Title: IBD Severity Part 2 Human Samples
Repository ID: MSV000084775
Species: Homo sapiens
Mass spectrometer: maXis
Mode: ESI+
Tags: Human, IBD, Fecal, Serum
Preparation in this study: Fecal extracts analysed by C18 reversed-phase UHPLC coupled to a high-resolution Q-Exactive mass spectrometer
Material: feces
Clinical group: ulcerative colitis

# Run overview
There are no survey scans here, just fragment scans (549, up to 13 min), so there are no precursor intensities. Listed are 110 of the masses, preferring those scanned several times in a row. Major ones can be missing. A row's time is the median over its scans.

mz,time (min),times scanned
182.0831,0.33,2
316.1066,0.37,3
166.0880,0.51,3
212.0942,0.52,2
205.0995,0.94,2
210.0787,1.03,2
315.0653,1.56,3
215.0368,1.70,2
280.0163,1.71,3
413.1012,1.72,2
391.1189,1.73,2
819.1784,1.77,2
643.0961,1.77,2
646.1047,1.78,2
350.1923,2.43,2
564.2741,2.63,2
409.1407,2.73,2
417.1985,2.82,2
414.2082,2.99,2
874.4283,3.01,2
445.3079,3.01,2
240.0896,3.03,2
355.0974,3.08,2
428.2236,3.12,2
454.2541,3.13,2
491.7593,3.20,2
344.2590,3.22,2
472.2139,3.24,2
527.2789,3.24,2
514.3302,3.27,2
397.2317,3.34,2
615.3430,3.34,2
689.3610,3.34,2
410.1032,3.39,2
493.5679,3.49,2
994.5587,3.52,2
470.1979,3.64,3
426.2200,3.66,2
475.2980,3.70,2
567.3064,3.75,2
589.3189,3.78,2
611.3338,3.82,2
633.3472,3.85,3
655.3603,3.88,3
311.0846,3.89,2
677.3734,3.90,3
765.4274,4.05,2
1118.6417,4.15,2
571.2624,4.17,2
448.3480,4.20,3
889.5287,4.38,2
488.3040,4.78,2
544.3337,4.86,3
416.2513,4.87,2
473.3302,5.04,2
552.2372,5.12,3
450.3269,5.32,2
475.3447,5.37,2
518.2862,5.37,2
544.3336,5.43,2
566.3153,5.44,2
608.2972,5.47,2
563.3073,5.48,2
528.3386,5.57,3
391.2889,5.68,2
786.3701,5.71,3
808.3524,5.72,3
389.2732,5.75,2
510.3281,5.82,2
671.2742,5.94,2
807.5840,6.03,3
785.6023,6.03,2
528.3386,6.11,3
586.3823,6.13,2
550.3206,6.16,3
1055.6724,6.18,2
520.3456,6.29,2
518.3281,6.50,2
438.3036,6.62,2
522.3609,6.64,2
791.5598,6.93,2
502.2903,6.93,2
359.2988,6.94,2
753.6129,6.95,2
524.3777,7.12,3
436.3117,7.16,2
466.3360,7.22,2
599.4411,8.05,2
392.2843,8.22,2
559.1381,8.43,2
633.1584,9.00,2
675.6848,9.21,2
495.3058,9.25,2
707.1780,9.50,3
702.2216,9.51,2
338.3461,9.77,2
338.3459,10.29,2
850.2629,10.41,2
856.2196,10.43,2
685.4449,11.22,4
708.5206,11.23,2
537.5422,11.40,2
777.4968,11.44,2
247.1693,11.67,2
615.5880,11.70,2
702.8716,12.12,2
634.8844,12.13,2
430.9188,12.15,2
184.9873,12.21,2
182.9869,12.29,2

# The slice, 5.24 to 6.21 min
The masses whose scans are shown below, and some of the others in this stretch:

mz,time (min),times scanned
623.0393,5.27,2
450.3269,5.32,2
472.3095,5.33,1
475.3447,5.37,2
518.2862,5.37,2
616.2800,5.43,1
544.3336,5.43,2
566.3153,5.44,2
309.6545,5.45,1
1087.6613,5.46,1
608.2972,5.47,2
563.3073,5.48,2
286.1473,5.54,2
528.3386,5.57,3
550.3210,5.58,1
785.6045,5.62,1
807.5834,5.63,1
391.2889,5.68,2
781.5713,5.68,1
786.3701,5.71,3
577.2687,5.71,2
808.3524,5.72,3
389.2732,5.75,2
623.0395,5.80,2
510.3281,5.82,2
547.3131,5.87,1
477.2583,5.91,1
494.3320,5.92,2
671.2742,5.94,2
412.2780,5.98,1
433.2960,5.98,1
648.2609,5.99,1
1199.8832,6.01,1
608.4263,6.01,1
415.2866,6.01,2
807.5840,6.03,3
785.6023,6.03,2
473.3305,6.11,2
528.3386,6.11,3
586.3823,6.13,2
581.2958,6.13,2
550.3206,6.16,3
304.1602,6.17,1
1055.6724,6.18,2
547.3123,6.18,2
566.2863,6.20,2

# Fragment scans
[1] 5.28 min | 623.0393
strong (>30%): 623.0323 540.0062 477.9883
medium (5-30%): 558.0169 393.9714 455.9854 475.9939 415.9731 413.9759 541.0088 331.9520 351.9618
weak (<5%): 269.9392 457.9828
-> Likely inorganic or metal-containing ion. A better scan would help confirm this.

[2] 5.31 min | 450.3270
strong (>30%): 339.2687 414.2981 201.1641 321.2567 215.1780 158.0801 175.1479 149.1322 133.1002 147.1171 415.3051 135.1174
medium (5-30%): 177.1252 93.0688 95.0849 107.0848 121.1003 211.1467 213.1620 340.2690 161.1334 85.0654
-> Likely Glycoursodeoxycholic acid, CC(CCC(=O)NCC(=O)O)C1CCC2C3C(O)CC4CC(O)CCC4(C)C3CCC12C (C26H43NO5, [M+H]+).
Peaks:
  85.0654 C5H9O+
  93.0688 C7H9+
  95.0849 C7H11+
  107.0848 C8H11+
  121.1003 C9H13+
  133.1002 C10H13+
  135.1174 C10H15+
  147.1171 C11H15+
  149.1322 C11H17+
  158.0801 C7H12NO3+ from *C(C)CCC(=O)NCC(=O)O
  161.1334 C12H17+
  175.1479 C13H19+
  177.1252 C12H17O+
  201.1641 C15H21+
  211.1467 C16H19+
  213.1620 C16H21+
  215.1780 C16H23+
  321.2567 C24H33+
  339.2687 C24H35O+
  414.2981 C26H40NO3+ (loss of 2 H2O)
Ranked candidates for C26H43NO5 [M+H]+:
  Glycoursodeoxycholic acid, CC(CCC(=O)NCC(=O)O)C1CCC2C3C(O)CC4CC(O)CCC4(C)C3CCC12C (0.82)
  glycodeoxycholic acid, CC(CCC(=O)NCC(=O)O)C1CCC2C3CCC4CC(O)CCC4(C)C3CC(O)C12C (0.03)
  none of these (0.15)

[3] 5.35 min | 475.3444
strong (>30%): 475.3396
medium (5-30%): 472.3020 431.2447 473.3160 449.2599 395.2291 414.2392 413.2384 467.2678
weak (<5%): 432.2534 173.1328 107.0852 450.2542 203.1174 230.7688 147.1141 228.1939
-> Tentative composition C27H48NaO5+. Another ion of the same compound would help confirm this.

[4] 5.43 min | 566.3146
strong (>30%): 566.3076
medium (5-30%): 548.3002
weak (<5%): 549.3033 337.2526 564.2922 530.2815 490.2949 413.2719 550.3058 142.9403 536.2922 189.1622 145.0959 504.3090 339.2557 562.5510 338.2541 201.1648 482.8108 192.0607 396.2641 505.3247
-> C31H45NNaO7+; most likely C31H45NO7 as [M+Na]+. No structure assigned. A better scan would help confirm this.
Peaks:
  192.0607 C8H11NNaO3+
  201.1648 C15H21+
  504.3090 C30H43NNaO4+ (loss of CH2O3)
  536.2922 C30H43NNaO6+ (loss of CH2O)
  548.3002 C31H43NNaO6+ (loss of H2O)
  566.3076 precursor
Ranked candidates for C31H45NO7 [M+Na]+:
  CC(CCC(=O)Nc1ccc(O)c(C(=O)O)c1)C1CCC2C3C(O)CC4CC(O)CCC4(C)C3CC(O)C12C (in silico) (0.14)
  none of these (0.86)

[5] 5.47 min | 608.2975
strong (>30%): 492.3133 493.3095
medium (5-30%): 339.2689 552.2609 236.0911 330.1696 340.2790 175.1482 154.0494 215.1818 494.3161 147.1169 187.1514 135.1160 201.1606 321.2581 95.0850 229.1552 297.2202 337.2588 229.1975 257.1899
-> C31H46NO9S+; most likely C31H45NO9S as [M+H]+. No structure assigned.
Peaks:
  95.0850 C7H11+
  135.1160 C10H15+
  147.1169 C11H15+
  154.0494 C7H8NO3+
  175.1482 C13H19+
  187.1514 C11H23S+
  201.1606 C15H21+
  215.1818 C13H27S+
  229.1552 C16H21O+
  229.1975 C14H29S+
  337.2588 C17H37O6+
  492.3133 C28H46NO4S+
  493.3095 C28H45O7+
  552.2609 C28H42NO8S+ (loss of C3H4O)
Ranked candidates for C31H45NO9S [M+H]+:
  CC(CCC(=O)Nc1ccc(O)c(C(=O)O)c1)C1CCC2C3CCC4CC(OS(=O)(=O)O)CCC4(C)C3CC(O)C12C (in silico) (0.22)
  none of these (0.78)

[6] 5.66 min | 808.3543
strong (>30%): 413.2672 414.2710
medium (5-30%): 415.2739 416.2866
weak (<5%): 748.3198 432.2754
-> Tentatively Rifaximin, COC1C=COC2(C)Oc3c(C)c(O)c4c(O)c(c5c(nc6cc(C)ccn65)c4c3C2=O)NC(=O)C(C)=CC=CC(C)C(O)C(C)C(O)C(C)C(OC(C)=O)C1C or a related isomer (C43H51N3O11, [M+Na]+). A better scan would help confirm this.
Ranked candidates for C43H51N3O11 [M+Na]+:
  Rifaximin, COC1C=COC2(C)Oc3c(C)c(O)c4c(O)c(c5c(nc6cc(C)ccn65)c4c3C2=O)NC(=O)C(C)=CC=CC(C)C(O)C(C)C(O)C(C)C(OC(C)=O)C1C (0.42)
  COC1C=COC2(C)Oc3c(C)c(O)c4c(c3C2=O)C(=N)C(Nc2ccccc2)=C(NC(=O)C(C)=CC=CC(C)C(O)C(C)C(O)C(C)C(OC(C)=O)C1C)C4=O (0.05)
  CCc1ccn2c(c1)nc1c3c4c5cc(O)c3c(O)c(c12)NC(=O)C(C)=CC=CC(C)C(O)C(C)C(O)C(C)C(OC(C)=O)C(C)C(OC)C=COC(C)(O5)C4=O (0.03)
  none of these (0.50)

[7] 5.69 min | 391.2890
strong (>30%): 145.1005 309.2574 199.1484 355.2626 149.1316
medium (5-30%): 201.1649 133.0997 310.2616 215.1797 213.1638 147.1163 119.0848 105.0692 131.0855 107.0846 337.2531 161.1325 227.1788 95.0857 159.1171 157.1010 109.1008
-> [M+H]+ of C24H38O4; best candidate, uncertain: 12-Ketolithocholic acid, CC(CCC(=O)O)C1CCC2C3CCC4CC(O)CCC4(C)C3CC(=O)C12C.
Peaks:
  95.0857 C7H11+
  105.0692 C8H9+
  107.0846 C8H11+
  109.1008 C8H13+
  119.0848 C9H11+
  131.0855 C10H11+
  133.0997 C10H13+
  145.1005 C11H13+
  147.1163 C11H15+
  149.1316 C11H17+
  157.1010 C12H13+
  159.1171 C12H15+
  161.1325 C12H17+
  199.1484 C15H19+
  201.1649 C15H21+
  213.1638 C16H21+
  215.1797 C16H23+
  227.1788 C17H23+
  309.2574 C23H33+
  337.2531 C24H33O+ (loss of 3 H2O)
  355.2626 C24H35O2+ (loss of 2 H2O)
Ranked candidates for C24H38O4 [M+H]+:
  12-Ketolithocholic acid, CC(CCC(=O)O)C1CCC2C3CCC4CC(O)CCC4(C)C3CC(=O)C12C (0.56)
  CC(CC(O)C(=O)O)C1CCC2C3CCC4CCCCC4(C)C3CC(=O)C12C (0.05)
  7beta-Hydroxy-12-oxo-5beta-cholan-24-oic Acid, CC(CCC(=O)O)C1CCC2C3C(O)CC4CCCCC4(C)C3CC(=O)C12C (0.04)
  none of these (0.35)

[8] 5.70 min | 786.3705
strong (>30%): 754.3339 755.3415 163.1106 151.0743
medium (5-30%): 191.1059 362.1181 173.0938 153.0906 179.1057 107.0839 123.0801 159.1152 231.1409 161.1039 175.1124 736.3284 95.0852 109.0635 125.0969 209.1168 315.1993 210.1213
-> Appears at about the same time as scan 6, and the two masses fit one molecule, C43H51N3O11, as [M+Na]+ there and [M+H]+ here. Likely Rifaximin, COC1C=COC2(C)Oc3c(C)c(O)c4c(O)c(c5c(nc6cc(C)ccn65)c4c3C2=O)NC(=O)C(C)=CC=CC(C)C(O)C(C)C(O)C(C)C(OC(C)=O)C1C or a close isomer (C43H51N3O11, [M+H]+). Another ion of the same compound would help confirm this.
Peaks:
  95.0852 C7H11+
  107.0839 C8H11+
  109.0635 C7H9O+
  123.0801 C8H11O+
  125.0969 C8H13O+
  151.0743 C9H11O2+
  153.0906 C9H13O2+
  159.1152 C12H15+
  163.1106 C11H15O+
  175.1124 C12H15O+
  179.1057 C11H15O2+
  191.1059 C12H15O2+
  209.1168 C12H17O3+
  210.1213 C10H16N3O2+
  754.3339 C42H48N3O10+ (loss of CH4O)

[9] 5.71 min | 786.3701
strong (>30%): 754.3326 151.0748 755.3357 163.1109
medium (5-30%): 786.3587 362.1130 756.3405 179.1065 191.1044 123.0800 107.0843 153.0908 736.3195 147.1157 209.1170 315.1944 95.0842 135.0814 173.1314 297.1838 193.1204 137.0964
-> Elutes with scan 6, and the two masses fit one molecule, C43H51N3O11, as [M+Na]+ there and [M+H]+ here. Likely Rifaximin, COC1C=COC2(C)Oc3c(C)c(O)c4c(O)c(c5c(nc6cc(C)ccn65)c4c3C2=O)NC(=O)C(C)=CC=CC(C)C(O)C(C)C(O)C(C)C(OC(C)=O)C1C or a close isomer (C43H51N3O11, [M+H]+). Another ion of the same compound would help confirm this.
Peaks:
  95.0842 C7H11+
  107.0843 C8H11+
  123.0800 C8H11O+
  135.0814 C9H11O+
  137.0964 C9H13O+
  147.1157 C11H15+
  151.0748 C9H11O2+
  153.0908 C9H13O2+
  163.1109 C11H15O+
  173.1314 C13H17+
  179.1065 C11H15O2+
  191.1044 C12H15O2+
  193.1204 C12H17O2+
  209.1170 C12H17O3+
  297.1838 C20H25O2+
  315.1944 C20H27O3+
  736.3195 C42H46N3O9+
  754.3326 C42H48N3O10+ (loss of CH4O)
  786.3587 precursor

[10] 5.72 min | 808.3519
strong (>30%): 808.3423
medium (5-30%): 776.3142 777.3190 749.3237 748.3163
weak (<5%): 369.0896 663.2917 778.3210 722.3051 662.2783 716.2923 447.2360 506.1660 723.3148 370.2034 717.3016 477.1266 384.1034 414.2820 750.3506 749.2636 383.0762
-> Comes out with scan 8, and the two masses fit one molecule, C43H51N3O11, as [M+H]+ there and [M+Na]+ here. [M+Na]+ of C43H51N3O11; best candidate, uncertain: Rifaximin, COC1C=COC2(C)Oc3c(C)c(O)c4c(O)c(c5c(nc6cc(C)ccn65)c4c3C2=O)NC(=O)C(C)=CC=CC(C)C(O)C(C)C(O)C(C)C(OC(C)=O)C1C. A better scan would help confirm this.
Peaks:
  662.2783 C37H41N3NaO7+
  748.3163 C41H47N3NaO9+ (loss of C2H4O2)
  749.2636 C40H42N2NaO11+ (loss of C3H9N)
  776.3142 C42H47N3NaO10+ (loss of CH4O)
  808.3423 precursor
Ranked candidates for C43H51N3O11 [M+Na]+:
  Rifaximin, COC1C=COC2(C)Oc3c(C)c(O)c4c(O)c(c5c(nc6cc(C)ccn65)c4c3C2=O)NC(=O)C(C)=CC=CC(C)C(O)C(C)C(O)C(C)C(OC(C)=O)C1C (0.54)
  COC1C=COC2(C)Oc3c(C)c(O)c4c(c3C2=O)C(=N)C(Nc2ccccc2)=C(NC(=O)C(C)=CC=CC(C)C(O)C(C)C(O)C(C)C(OC(C)=O)C1C)C4=O (0.06)
  CCc1ccn2c(c1)nc1c3c4c5cc(O)c3c(O)c(c12)NC(=O)C(C)=CC=CC(C)C(O)C(C)C(O)C(C)C(OC(C)=O)C(C)C(OC)C=COC(C)(O5)C4=O (0.04)
  COC1C=COC2(C)Oc3c(C)c(O)c4c(O)c(c5c(nc6c(C)cccn65)c4c3C2=O)NC(=O)C(C)=CC=CC(C)C(O)C(C)C(O)C(C)C(OC(C)=O)C1C (0.03)
  none of these (0.33)

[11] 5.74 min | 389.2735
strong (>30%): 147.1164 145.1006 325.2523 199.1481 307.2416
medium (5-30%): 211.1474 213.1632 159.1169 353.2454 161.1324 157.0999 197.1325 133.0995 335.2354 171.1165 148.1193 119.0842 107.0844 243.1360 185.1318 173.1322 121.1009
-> [M+H]+ of C24H36O4; best candidate, uncertain: 3,12-Diketocholanic acid, CC(CCC(=O)O)C1CCC2C3CCC4CC(=O)CCC4(C)C3CC(=O)C12C.
Peaks:
  107.0844 C8H11+
  119.0842 C9H11+
  121.1009 C9H13+
  133.0995 C10H13+
  145.1006 C11H13+
  147.1164 C11H15+
  157.0999 C12H13+
  159.1169 C12H15+
  161.1324 C12H17+
  171.1165 C13H15+
  173.1322 C13H17+
  185.1318 C14H17+
  197.1325 C15H17+
  199.1481 C15H19+
  211.1474 C16H19+
  213.1632 C16H21+
  243.1360 C16H19O2+
  307.2416 C23H31+
  325.2523 C23H33O+ (loss of CH2O2 + H2O)
  335.2354 C24H31O+ (loss of 3 H2O)
  353.2454 C24H33O2+ (loss of 2 H2O)
Ranked candidates for C24H36O4 [M+H]+:
  3,12-Diketocholanic acid, CC(CCC(=O)O)C1CCC2C3CCC4CC(=O)CCC4(C)C3CC(=O)C12C (0.68)
  7,12-Dioxo-5beta-cholan-24-oic acid, CC(CCC(=O)O)C1CCC2C3C(=O)CC4CCCCC4(C)C3CC(=O)C12C (0.03)
  none of these (0.29)

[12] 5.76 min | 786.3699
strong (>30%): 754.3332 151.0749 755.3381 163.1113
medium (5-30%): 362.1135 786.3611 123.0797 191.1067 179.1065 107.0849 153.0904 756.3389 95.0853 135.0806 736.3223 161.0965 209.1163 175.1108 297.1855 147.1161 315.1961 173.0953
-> Appears at about the same time as scan 6, and the two masses fit one molecule, C43H51N3O11, as [M+Na]+ there and [M+H]+ here. Likely Rifaximin, COC1C=COC2(C)Oc3c(C)c(O)c4c(O)c(c5c(nc6cc(C)ccn65)c4c3C2=O)NC(=O)C(C)=CC=CC(C)C(O)C(C)C(O)C(C)C(OC(C)=O)C1C or a close isomer (C43H51N3O11, [M+H]+). Another ion of the same compound would help confirm this.
Peaks:
  95.0853 C7H11+
  107.0849 C8H11+
  123.0797 C8H11O+
  135.0806 C9H11O+
  147.1161 C11H15+
  151.0749 C9H11O2+
  153.0904 C9H13O2+
  161.0965 C11H13O+
  163.1113 C11H15O+
  173.0953 C12H13O+
  175.1108 C12H15O+
  179.1065 C11H15O2+
  191.1067 C12H15O2+
  209.1163 C12H17O3+
  297.1855 C20H25O2+
  736.3223 C42H46N3O9+
  754.3332 C42H48N3O10+ (loss of CH4O)
  786.3611 precursor

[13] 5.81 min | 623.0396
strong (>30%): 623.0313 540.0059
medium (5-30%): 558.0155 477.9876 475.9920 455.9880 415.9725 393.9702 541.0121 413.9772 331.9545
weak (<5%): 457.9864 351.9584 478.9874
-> Likely inorganic or metal-containing ion. A better scan would help confirm this.

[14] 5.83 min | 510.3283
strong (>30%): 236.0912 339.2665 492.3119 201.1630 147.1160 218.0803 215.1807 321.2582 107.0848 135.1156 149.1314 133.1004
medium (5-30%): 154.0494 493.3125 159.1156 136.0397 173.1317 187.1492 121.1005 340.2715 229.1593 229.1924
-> Tentative composition C31H44NO5+.
Peaks:
  107.0848 C8H11+
  121.1005 C9H13+
  133.1004 C10H13+
  135.1156 C10H15+
  136.0397 C7H6NO2+
  147.1160 C11H15+
  149.1314 C11H17+
  154.0494 C7H8NO3+
  159.1156 C12H15+
  173.1317 C13H17+
  187.1492 C14H19+
  201.1630 C15H21+
  215.1807 C16H23+
  218.0803 C12H12NO3+
  229.1593 C16H21O+
  229.1924 C17H25+
  236.0912 C12H14NO4+
  339.2665 C24H35O+
  492.3119 C31H42NO4+ (loss of H2O)
Ranked candidates for C31H45NO6 [M+H-H2O]+:
  CC(CCC(=O)Nc1ccc(O)c(C(=O)O)c1)C1CCC2C3CCC4CC(O)CCC4(C)C3CC(O)C12C (in silico) (0.20)
  none of these (0.80)

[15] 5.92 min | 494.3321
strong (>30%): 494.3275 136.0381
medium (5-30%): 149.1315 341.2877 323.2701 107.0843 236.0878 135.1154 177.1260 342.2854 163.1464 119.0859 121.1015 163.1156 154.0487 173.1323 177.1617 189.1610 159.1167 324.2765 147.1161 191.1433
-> Tentative composition C31H44NO4+.
Peaks:
  107.0843 C8H11+
  119.0859 C9H11+
  121.1015 C9H13+
  135.1154 C10H15+
  136.0381 C7H6NO2+
  147.1161 C11H15+
  149.1315 C11H17+
  154.0487 C7H8NO3+
  159.1167 C12H15+
  163.1464 C12H19+
  173.1323 C13H17+
  177.1260 C12H17O+
  177.1617 C13H21+
  189.1610 C14H21+
  191.1433 C13H19O+
  236.0878 C12H14NO4+
  323.2701 C24H35+
  494.3275 precursor

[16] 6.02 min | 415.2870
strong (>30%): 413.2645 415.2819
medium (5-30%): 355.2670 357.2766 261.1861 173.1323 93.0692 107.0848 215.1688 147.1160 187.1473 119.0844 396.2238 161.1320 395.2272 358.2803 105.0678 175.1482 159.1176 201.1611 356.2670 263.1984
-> Tentative composition C24H40NaO4+. A better scan would help confirm this.

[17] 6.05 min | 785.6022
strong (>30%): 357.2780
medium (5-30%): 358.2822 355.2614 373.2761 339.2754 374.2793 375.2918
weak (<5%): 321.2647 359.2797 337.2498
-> Ion formula C48H81O8+; adduct and structure open. A better scan would help confirm this.
Peaks:
  321.2647 C17H37O5+
  337.2498 C24H33O+
  355.2614 C24H35O2+
  357.2780 C24H37O2+
  373.2761 C24H37O3+
  375.2918 C24H39O3+

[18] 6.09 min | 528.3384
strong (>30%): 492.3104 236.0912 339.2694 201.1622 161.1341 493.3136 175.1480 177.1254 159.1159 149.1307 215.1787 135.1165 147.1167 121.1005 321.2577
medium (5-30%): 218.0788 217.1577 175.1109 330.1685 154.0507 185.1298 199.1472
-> Tentatively CC(CCC(=O)Nc1ccc(O)c(C(=O)O)c1)C1CCC2C3C(O)CC4CC(O)CCC4(C)C3CCC12C or a related isomer (C31H45NO6, [M+H]+). Class: Steroids and steroid derivatives.
Peaks:
  121.1005 C9H13+
  135.1165 C10H15+
  147.1167 C11H15+
  149.1307 C11H17+
  154.0507 C7H8NO3+
  159.1159 C12H15+
  175.1109 C12H15O+
  175.1480 C13H19+
  177.1254 C12H17O+
  185.1298 C14H17+
  199.1472 C15H19+
  201.1622 C15H21+
  215.1787 C16H23+
  217.1577 C15H21O+
  218.0788 C12H12NO3+
  236.0912 C12H14NO4+
  321.2577 C24H33+
  330.1685 C19H24NO4+
  339.2694 C24H35O+
  492.3104 C31H42NO4+ (loss of 2 H2O)
Ranked candidates for C31H45NO6 [M+H]+:
  CC(CCC(=O)Nc1ccc(O)c(C(=O)O)c1)C1CCC2C3C(O)CC4CC(O)CCC4(C)C3CCC12C (0.21)
  none of these (0.79)

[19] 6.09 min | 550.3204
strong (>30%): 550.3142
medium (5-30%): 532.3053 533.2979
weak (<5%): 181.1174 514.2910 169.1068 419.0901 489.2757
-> Appears at about the same time as scan 18, and the two masses fit one molecule, C31H45NO6, as [M+H]+ there and [M+Na]+ here. So this ion is probably C31H45NNaO6+.
Peaks:
  181.1174 C9H18NaO2+
  532.3053 C31H43NNaO5+ (loss of H2O)
  550.3142 precursor
Ranked candidates for C31H45NO6 [M+Na]+:
  CC(CCC(=O)Nc1ccc(O)c(C(=O)O)c1)C1CCC2C3CCC4CC(O)CCC4(C)C3CC(O)C12C (in silico) (0.12)
  CC(CCC(=O)Nc1ccc(O)c(C(=O)O)c1)C1CCC2C3C(O)CC4CC(O)CCC4(C)C3CCC12C (0.04)
  none of these (0.84)

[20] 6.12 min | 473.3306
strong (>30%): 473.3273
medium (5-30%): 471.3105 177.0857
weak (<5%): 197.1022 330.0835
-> Tentative composition C27H46NaO5+. A better scan would help confirm this.

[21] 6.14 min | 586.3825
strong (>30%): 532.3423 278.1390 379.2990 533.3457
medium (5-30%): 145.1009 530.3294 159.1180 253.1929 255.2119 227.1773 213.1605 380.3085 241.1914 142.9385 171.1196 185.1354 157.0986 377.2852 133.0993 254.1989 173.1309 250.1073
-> Tentative composition C31H56NO7S+. This spectrum alone may not be enough to confirm it.
Peaks:
  133.0993 C10H13+
  145.1009 C11H13+
  157.0986 C12H13+
  159.1180 C9H19S+
  171.1196 C10H19S+
  173.1309 C13H17+
  185.1354 C11H21S+
  213.1605 C16H21+
  227.1773 C17H23+
  241.1914 C18H25+
  253.1929 C19H25+
  532.3423 C31H50NO4S+ (loss of 3 H2O)

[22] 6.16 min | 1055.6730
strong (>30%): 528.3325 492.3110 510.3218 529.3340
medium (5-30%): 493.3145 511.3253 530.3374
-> Comes out with scan 18, and the two masses fit one molecule, C31H45NO6, as [M+H]+ there and [2M+H]+ here. That would make the ion C62H91N2O12+.
Ranked candidates for C31H45NO6 [2M+H]+:
  CC(CCC(=O)Nc1ccc(O)c(C(=O)O)c1)C1CCC2C3C(O)CC4CC(O)CCC4(C)C3CCC12C (0.12)
  CC(CCC(=O)Nc1ccc(O)c(C(=O)O)c1)C1CCC2C3CCC4CC(O)CCC4(C)C3CC(O)C12C (in silico) (0.10)
  CC(C(CC(=O)O)OC(=O)c1cc(N)ccc1O)C1CCC2C3C(O)CC4CCCCC4(C)C3CCC12C (0.04)
  none of these (0.74)

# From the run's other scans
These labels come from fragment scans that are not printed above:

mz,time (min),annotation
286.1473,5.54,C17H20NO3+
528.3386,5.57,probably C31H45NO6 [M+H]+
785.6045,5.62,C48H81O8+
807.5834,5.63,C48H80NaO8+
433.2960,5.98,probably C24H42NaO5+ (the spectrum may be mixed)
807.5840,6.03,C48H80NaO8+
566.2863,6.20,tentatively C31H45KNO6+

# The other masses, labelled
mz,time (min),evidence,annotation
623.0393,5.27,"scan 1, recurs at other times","probably an inorganic or metal-containing ion (perhaps background, or a peak's tail)"
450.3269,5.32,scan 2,"likely Glycoursodeoxycholic acid, C26H43NO5 [M+H]+"
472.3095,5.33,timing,probably [M+Na]+ of the molecule that gives 450.3269 (likely Glycoursodeoxycholic acid)
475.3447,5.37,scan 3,tentatively C27H48NaO5+
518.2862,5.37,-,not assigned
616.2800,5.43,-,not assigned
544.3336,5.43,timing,probably [M+H]+ of the molecule that gives 566.3153 (C31H45NO7)
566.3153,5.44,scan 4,probably C31H45NO7 [M+Na]+
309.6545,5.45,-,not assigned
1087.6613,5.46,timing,probably [2M+H]+ of the molecule that gives 566.3153 (C31H45NO7)
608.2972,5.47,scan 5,probably C31H45NO9S [M+H]+
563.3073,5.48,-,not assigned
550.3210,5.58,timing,probably [M+Na]+ of the molecule that gives 528.3386 (C31H45NO6)
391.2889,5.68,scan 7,"tentatively 12-Ketolithocholic acid, C24H38O4 [M+H]+"
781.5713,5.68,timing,probably [2M+H]+ of the molecule that gives 391.2889 (tentatively 12-Ketolithocholic acid)
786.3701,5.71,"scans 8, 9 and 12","likely Rifaximin or an isomer, C43H51N3O11 [M+H]+"
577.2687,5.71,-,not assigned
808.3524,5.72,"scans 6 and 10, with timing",probably [M+Na]+ of the molecule that gives 786.3701 (likely Rifaximin or an isomer)
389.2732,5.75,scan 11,"tentatively 3,12-Diketocholanic acid, C24H36O4 [M+H]+"
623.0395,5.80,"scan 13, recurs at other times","probably an inorganic or metal-containing ion (perhaps background, or a peak's tail)"
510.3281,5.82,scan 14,tentatively C31H44NO5+
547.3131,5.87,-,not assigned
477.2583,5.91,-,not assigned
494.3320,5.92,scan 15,tentatively C31H44NO4+
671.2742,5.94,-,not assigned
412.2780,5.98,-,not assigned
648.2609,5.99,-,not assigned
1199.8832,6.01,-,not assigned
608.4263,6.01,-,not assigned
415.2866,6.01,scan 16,tentatively C24H40NaO4+
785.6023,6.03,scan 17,probably C48H81O8+
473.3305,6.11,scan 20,tentatively C27H46NaO5+
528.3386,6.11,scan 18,"tentatively CC(CCC(=O)Nc1ccc(O)c(C(=O)O)c1)C1CCC2C3C(O)CC4CC(O)CCC4(C)C3CCC12C or an isomer, C31H45NO6 [M+H]+"
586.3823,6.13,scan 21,tentatively C31H56NO7S+
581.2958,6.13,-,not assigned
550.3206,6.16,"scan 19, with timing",probably [M+Na]+ of the molecule that gives 528.3386 (C31H45NO6)
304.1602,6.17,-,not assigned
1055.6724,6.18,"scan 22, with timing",probably [2M+H]+ of the molecule that gives 528.3386 (C31H45NO6)
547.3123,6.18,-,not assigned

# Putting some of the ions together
- At 5.32 min, 2 masses probably come from one molecule, likely Glycoursodeoxycholic acid (C26H43NO5): 450.3269 [M+H]+ and 472.3095 [M+Na]+.
- At 5.44 min, 3 masses probably come from one molecule, C31H45NO7: 566.3153 [M+Na]+, 544.3336 [M+H]+ and 1087.6613 [2M+H]+.
- At 5.57 min, 2 masses probably come from one molecule, C31H45NO6: 528.3386 [M+H]+ and 550.3210 [M+Na]+.
- At 5.68 min, 2 masses probably come from one molecule, tentatively 12-Ketolithocholic acid (C24H38O4): 391.2889 [M+H]+ and 781.5713 [2M+H]+.
- At 5.71 min, 2 masses probably come from one molecule, likely Rifaximin or an isomer (C43H51N3O11): 786.3701 [M+H]+ and 808.3524 [M+Na]+.
- At 6.11 min, 3 masses probably come from one molecule, tentatively CC(CCC(=O)Nc1ccc(O)c(C(=O)O)c1)C1CCC2C3C(O)CC4CC(O)CCC4(C)C3CCC12C or an isomer (C31H45NO6): 528.3386 [M+H]+, 550.3206 [M+Na]+ and 1055.6724 [2M+H]+.